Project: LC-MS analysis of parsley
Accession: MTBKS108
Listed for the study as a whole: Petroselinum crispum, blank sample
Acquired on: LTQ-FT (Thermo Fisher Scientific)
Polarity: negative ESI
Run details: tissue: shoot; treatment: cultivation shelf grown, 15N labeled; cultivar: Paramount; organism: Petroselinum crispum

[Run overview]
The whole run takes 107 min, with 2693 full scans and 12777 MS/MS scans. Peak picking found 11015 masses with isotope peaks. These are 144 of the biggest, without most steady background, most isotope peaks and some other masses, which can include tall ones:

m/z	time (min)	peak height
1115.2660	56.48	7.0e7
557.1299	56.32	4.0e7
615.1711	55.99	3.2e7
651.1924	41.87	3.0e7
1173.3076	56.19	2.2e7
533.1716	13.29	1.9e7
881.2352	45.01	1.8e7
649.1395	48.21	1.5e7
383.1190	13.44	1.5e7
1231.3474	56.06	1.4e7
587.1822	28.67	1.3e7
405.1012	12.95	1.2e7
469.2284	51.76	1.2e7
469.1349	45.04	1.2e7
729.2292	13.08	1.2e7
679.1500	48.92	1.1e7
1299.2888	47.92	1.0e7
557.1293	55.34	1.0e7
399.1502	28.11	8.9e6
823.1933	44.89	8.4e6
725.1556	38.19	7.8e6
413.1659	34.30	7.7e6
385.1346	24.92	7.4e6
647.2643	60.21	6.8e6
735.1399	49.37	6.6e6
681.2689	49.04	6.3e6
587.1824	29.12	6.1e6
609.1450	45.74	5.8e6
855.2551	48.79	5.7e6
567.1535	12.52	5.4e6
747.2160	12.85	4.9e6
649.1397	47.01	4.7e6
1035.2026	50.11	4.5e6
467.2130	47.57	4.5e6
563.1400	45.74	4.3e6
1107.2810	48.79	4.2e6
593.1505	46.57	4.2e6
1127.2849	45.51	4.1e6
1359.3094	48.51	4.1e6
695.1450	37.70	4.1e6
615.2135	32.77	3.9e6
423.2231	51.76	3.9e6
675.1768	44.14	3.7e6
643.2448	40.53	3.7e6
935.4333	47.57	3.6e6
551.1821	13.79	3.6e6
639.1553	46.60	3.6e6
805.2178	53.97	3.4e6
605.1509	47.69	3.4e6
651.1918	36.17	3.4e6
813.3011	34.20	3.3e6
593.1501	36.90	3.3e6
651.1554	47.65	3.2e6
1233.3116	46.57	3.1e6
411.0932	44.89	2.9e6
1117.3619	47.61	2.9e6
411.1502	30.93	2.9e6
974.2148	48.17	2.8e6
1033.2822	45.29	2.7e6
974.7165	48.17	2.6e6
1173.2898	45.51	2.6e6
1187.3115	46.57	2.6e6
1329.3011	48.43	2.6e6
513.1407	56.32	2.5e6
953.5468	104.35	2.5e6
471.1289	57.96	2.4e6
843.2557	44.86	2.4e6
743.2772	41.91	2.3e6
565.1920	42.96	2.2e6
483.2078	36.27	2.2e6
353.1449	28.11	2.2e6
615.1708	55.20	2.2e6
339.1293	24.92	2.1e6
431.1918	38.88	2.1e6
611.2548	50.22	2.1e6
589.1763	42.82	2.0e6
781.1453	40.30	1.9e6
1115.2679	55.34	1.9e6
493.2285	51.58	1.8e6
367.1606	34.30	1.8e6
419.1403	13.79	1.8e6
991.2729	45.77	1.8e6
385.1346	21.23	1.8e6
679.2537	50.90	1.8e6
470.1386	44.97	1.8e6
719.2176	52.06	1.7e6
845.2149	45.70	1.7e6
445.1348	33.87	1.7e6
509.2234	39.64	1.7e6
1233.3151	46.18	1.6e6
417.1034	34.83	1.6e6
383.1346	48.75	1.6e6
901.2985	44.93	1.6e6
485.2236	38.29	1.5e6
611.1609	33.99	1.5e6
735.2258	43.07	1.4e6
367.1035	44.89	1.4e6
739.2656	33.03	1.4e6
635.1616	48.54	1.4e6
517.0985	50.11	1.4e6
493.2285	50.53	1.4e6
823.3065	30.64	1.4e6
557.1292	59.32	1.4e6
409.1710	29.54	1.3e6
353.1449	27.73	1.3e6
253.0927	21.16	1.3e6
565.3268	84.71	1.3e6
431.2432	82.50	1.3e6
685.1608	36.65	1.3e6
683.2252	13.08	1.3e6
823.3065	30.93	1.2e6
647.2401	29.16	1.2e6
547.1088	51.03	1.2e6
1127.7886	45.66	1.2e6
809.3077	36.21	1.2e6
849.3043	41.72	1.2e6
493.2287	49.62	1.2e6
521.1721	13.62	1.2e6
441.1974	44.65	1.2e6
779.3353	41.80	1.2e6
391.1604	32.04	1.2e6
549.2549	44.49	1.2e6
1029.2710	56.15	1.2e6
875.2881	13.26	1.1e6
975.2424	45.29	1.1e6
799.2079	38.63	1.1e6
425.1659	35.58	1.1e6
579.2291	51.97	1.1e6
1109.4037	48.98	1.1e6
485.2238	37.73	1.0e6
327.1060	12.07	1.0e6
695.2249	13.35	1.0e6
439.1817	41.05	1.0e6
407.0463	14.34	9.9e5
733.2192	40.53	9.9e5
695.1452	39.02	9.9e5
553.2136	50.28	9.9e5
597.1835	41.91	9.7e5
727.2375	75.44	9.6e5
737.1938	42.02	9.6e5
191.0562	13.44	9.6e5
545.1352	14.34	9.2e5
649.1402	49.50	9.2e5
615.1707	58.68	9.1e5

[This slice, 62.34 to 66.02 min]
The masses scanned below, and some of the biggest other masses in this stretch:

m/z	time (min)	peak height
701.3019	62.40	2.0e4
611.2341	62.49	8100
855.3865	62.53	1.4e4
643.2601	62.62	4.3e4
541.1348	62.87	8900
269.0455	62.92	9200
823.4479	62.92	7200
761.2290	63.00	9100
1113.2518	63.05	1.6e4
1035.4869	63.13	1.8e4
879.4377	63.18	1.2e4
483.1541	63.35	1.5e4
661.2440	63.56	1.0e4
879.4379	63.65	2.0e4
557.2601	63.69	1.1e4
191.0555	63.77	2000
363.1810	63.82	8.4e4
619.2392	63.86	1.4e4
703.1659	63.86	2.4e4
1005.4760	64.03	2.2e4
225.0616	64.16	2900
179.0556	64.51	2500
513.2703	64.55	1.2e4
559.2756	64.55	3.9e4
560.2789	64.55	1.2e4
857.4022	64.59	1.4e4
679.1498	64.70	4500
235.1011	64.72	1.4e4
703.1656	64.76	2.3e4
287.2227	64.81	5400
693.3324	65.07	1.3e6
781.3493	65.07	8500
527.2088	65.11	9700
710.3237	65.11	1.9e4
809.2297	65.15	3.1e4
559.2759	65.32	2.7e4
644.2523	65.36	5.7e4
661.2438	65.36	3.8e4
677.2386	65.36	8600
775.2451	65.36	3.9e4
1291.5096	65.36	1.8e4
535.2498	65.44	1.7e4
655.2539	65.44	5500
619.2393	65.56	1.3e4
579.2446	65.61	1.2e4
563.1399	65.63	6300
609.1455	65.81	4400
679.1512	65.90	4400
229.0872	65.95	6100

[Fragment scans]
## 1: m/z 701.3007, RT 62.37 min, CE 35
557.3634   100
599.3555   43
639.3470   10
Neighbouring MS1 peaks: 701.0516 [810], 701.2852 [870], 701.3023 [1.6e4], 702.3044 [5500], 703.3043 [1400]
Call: Candidate ion formulas, none certain: C39H46FN4O3S2- 0.45.

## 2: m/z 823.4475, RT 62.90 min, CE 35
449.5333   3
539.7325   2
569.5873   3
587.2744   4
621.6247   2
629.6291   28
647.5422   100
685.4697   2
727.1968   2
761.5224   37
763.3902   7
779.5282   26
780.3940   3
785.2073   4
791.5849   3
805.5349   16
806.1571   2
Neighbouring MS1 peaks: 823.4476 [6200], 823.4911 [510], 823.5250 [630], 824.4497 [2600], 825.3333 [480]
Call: Best ion formula, uncertain: C43H67O15-. Some main peaks are unassigned, so the spectrum may be mixed.

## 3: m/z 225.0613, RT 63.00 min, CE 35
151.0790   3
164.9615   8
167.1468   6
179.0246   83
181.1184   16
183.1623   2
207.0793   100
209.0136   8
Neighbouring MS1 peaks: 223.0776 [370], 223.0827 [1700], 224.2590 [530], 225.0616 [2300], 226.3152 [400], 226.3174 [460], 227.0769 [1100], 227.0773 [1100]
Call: The ion is C7H13O8-. This scan alone may not settle the call. Some main peaks are unassigned, so the spectrum may be mixed.

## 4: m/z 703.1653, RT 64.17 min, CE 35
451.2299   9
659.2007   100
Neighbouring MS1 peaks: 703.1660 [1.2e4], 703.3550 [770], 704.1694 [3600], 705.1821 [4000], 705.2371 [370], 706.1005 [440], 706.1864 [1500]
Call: Best ion formula, uncertain: C36H31O15-. This scan alone may not settle the call. Some main peaks are unassigned, so the spectrum may be mixed.

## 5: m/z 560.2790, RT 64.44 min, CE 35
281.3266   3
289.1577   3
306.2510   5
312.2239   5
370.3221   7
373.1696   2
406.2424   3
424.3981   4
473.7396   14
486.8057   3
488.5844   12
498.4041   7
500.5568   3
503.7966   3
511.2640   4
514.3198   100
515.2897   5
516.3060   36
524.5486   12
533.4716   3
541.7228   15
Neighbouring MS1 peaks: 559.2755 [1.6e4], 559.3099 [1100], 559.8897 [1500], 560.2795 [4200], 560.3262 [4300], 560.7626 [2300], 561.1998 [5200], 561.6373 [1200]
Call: Best ion formula, uncertain: C27H43O12-. The selected precursor is its M+1 isotope peak. The spectrum may be mixed.

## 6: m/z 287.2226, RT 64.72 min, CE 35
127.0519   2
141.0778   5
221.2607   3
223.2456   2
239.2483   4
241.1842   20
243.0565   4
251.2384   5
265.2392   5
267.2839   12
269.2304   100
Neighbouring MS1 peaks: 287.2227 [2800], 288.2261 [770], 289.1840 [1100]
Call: Best ion formula, uncertain: C16H31O4-. Some main peaks are unassigned, so the spectrum may be mixed.

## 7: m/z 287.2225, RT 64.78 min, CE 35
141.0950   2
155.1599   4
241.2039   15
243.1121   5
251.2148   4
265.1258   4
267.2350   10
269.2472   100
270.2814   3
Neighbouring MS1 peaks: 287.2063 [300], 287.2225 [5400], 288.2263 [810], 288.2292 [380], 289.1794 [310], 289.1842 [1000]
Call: Best ion formula, uncertain: C16H31O4-. Some main peaks are unassigned, so the spectrum may be mixed.

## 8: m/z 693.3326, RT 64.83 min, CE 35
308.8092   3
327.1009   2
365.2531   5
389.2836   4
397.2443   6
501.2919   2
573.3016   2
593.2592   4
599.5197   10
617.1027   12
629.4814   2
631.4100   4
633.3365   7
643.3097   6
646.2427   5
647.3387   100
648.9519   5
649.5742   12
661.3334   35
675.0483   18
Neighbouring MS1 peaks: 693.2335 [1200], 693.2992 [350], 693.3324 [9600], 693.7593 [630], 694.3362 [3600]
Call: Best ion formula, uncertain: C32H53O16-. Some main peaks are unassigned, so the spectrum may be mixed.

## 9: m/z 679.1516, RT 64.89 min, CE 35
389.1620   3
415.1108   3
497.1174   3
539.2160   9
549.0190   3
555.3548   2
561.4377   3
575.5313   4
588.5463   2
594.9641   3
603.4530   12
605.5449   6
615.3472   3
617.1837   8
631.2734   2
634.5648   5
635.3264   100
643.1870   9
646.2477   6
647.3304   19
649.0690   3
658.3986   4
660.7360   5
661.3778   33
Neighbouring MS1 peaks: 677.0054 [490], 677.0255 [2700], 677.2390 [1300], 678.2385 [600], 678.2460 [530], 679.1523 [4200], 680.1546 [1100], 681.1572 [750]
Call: Best ion formula, uncertain: C30H31O18-. Some main peaks are unassigned, so the spectrum may be mixed.

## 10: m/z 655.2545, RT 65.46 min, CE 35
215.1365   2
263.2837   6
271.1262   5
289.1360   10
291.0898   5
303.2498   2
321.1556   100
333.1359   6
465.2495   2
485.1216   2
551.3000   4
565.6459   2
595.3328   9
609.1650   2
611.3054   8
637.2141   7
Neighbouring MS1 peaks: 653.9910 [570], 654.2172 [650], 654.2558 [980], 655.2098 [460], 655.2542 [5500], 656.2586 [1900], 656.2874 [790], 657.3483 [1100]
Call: Candidate ion formulas, none certain: C37H37F2N4O3S- 0.15; C34H38F3N4O4S- 0.14.

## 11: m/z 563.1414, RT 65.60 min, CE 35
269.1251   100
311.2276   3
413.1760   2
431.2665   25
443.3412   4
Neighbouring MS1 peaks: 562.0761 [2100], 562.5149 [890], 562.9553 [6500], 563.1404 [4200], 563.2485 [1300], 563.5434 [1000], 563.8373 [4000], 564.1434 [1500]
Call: Best ion formula, uncertain: C26H27O14-. Another ion of the same compound would help confirm this. The spectrum may be mixed.

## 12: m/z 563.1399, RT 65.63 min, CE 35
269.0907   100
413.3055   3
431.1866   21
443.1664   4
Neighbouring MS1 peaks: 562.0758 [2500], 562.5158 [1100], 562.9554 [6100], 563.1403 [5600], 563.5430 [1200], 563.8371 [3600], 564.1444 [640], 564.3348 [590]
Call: Best ion formula, uncertain: C26H27O14-. Another ion of the same compound would help confirm this. Some main peaks are unassigned, so the spectrum may be mixed. The spectrum may be mixed.

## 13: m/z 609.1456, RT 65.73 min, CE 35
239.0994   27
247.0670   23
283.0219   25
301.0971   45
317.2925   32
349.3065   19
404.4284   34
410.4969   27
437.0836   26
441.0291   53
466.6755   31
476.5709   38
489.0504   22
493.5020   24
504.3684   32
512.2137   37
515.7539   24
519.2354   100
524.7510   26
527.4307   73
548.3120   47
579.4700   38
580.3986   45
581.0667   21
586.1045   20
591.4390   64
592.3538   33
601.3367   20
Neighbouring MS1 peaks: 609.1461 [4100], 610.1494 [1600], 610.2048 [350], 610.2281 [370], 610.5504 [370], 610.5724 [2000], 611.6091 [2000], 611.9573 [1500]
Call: The ion is C27H29O16-. Some main peaks are unassigned, so the spectrum may be mixed.

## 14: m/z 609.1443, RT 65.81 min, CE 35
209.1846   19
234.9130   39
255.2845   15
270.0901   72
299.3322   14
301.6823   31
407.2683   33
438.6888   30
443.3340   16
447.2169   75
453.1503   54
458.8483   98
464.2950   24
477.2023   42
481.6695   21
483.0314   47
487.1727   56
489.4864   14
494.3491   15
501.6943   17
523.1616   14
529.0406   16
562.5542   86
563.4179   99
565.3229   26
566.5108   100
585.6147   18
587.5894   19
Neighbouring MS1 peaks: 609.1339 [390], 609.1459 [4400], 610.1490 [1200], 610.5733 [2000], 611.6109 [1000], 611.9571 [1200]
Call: The ion is C27H29O16-. This scan alone may not settle the call. Some main peaks are unassigned, so the spectrum may be mixed.

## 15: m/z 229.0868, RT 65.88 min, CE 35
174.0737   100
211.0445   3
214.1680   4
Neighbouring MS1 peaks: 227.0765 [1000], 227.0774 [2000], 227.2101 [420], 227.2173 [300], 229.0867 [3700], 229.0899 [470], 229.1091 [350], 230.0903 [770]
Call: Best ion formula, uncertain: C14H13O3-. Some main peaks are unassigned, so the spectrum may be mixed.

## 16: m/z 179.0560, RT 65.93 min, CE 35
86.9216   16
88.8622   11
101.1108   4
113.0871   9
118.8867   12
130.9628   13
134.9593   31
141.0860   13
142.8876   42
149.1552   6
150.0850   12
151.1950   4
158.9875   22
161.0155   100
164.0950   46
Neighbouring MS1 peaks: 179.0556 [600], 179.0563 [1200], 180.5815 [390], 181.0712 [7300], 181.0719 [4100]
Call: Best ion formula, uncertain: C6H11O6-. Some main peaks are unassigned, so the spectrum may be mixed.

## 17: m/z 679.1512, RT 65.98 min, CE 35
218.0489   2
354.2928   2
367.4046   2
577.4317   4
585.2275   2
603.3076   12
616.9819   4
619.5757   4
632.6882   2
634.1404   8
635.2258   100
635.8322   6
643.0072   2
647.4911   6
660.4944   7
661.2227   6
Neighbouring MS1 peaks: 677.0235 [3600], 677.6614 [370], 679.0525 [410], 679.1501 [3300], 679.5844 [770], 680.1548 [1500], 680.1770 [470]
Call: Best ion formula, uncertain: C30H31O18-. Some main peaks are unassigned, so the spectrum may be mixed.

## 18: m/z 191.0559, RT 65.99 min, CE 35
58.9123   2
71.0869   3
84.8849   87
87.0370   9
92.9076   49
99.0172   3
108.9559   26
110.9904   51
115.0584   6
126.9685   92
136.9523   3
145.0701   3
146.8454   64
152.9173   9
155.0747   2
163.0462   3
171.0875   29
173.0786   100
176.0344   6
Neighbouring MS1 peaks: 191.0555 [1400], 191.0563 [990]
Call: Best ion formula, uncertain: C7H11O6-. Some main peaks are unassigned, so the spectrum may be mixed.

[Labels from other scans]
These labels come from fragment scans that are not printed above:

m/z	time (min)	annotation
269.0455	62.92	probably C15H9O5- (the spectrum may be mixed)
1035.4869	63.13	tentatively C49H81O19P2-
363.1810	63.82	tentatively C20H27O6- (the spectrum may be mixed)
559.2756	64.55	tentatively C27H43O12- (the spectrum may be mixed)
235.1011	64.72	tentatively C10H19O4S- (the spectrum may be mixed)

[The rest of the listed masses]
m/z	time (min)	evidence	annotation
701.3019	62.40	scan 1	unknown
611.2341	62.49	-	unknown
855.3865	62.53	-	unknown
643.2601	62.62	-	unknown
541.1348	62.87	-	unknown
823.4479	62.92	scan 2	tentatively C43H67O15- (the spectrum may be mixed)
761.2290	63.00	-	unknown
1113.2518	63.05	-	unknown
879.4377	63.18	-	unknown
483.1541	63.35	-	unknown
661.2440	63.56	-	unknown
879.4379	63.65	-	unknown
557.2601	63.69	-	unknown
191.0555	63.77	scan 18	tentatively C7H11O6- (the spectrum may be mixed)
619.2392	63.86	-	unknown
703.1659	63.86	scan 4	tentatively C36H31O15- (the spectrum may be mixed)
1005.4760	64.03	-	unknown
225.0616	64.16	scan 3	probably C7H13O8- (the spectrum may be mixed)
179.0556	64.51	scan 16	tentatively C6H11O6- (the spectrum may be mixed)
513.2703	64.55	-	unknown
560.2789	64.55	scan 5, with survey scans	probably an isotope peak of 559.2756
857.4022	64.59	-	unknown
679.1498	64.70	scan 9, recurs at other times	tentatively C30H31O18- (the spectrum may be mixed) (perhaps background, or a peak's tail)
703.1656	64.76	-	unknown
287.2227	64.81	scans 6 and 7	tentatively C16H31O4- (the spectrum may be mixed)
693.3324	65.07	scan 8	tentatively C32H53O16- (the spectrum may be mixed)
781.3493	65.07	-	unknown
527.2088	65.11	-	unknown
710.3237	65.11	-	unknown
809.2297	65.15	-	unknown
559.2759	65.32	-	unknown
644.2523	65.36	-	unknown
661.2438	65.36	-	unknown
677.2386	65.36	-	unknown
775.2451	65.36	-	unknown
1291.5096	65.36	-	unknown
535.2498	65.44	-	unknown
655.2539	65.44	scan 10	unknown
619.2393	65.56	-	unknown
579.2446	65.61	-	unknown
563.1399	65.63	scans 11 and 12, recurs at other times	tentatively C26H27O14- (the spectrum may be mixed) (perhaps background, or a peak's tail)
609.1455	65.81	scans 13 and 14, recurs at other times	probably C27H29O16- (the spectrum may be mixed) (perhaps background, or a peak's tail)
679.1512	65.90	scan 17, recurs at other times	tentatively C30H31O18- (the spectrum may be mixed) (perhaps background, or a peak's tail)
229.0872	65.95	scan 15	tentatively C14H13O3- (the spectrum may be mixed)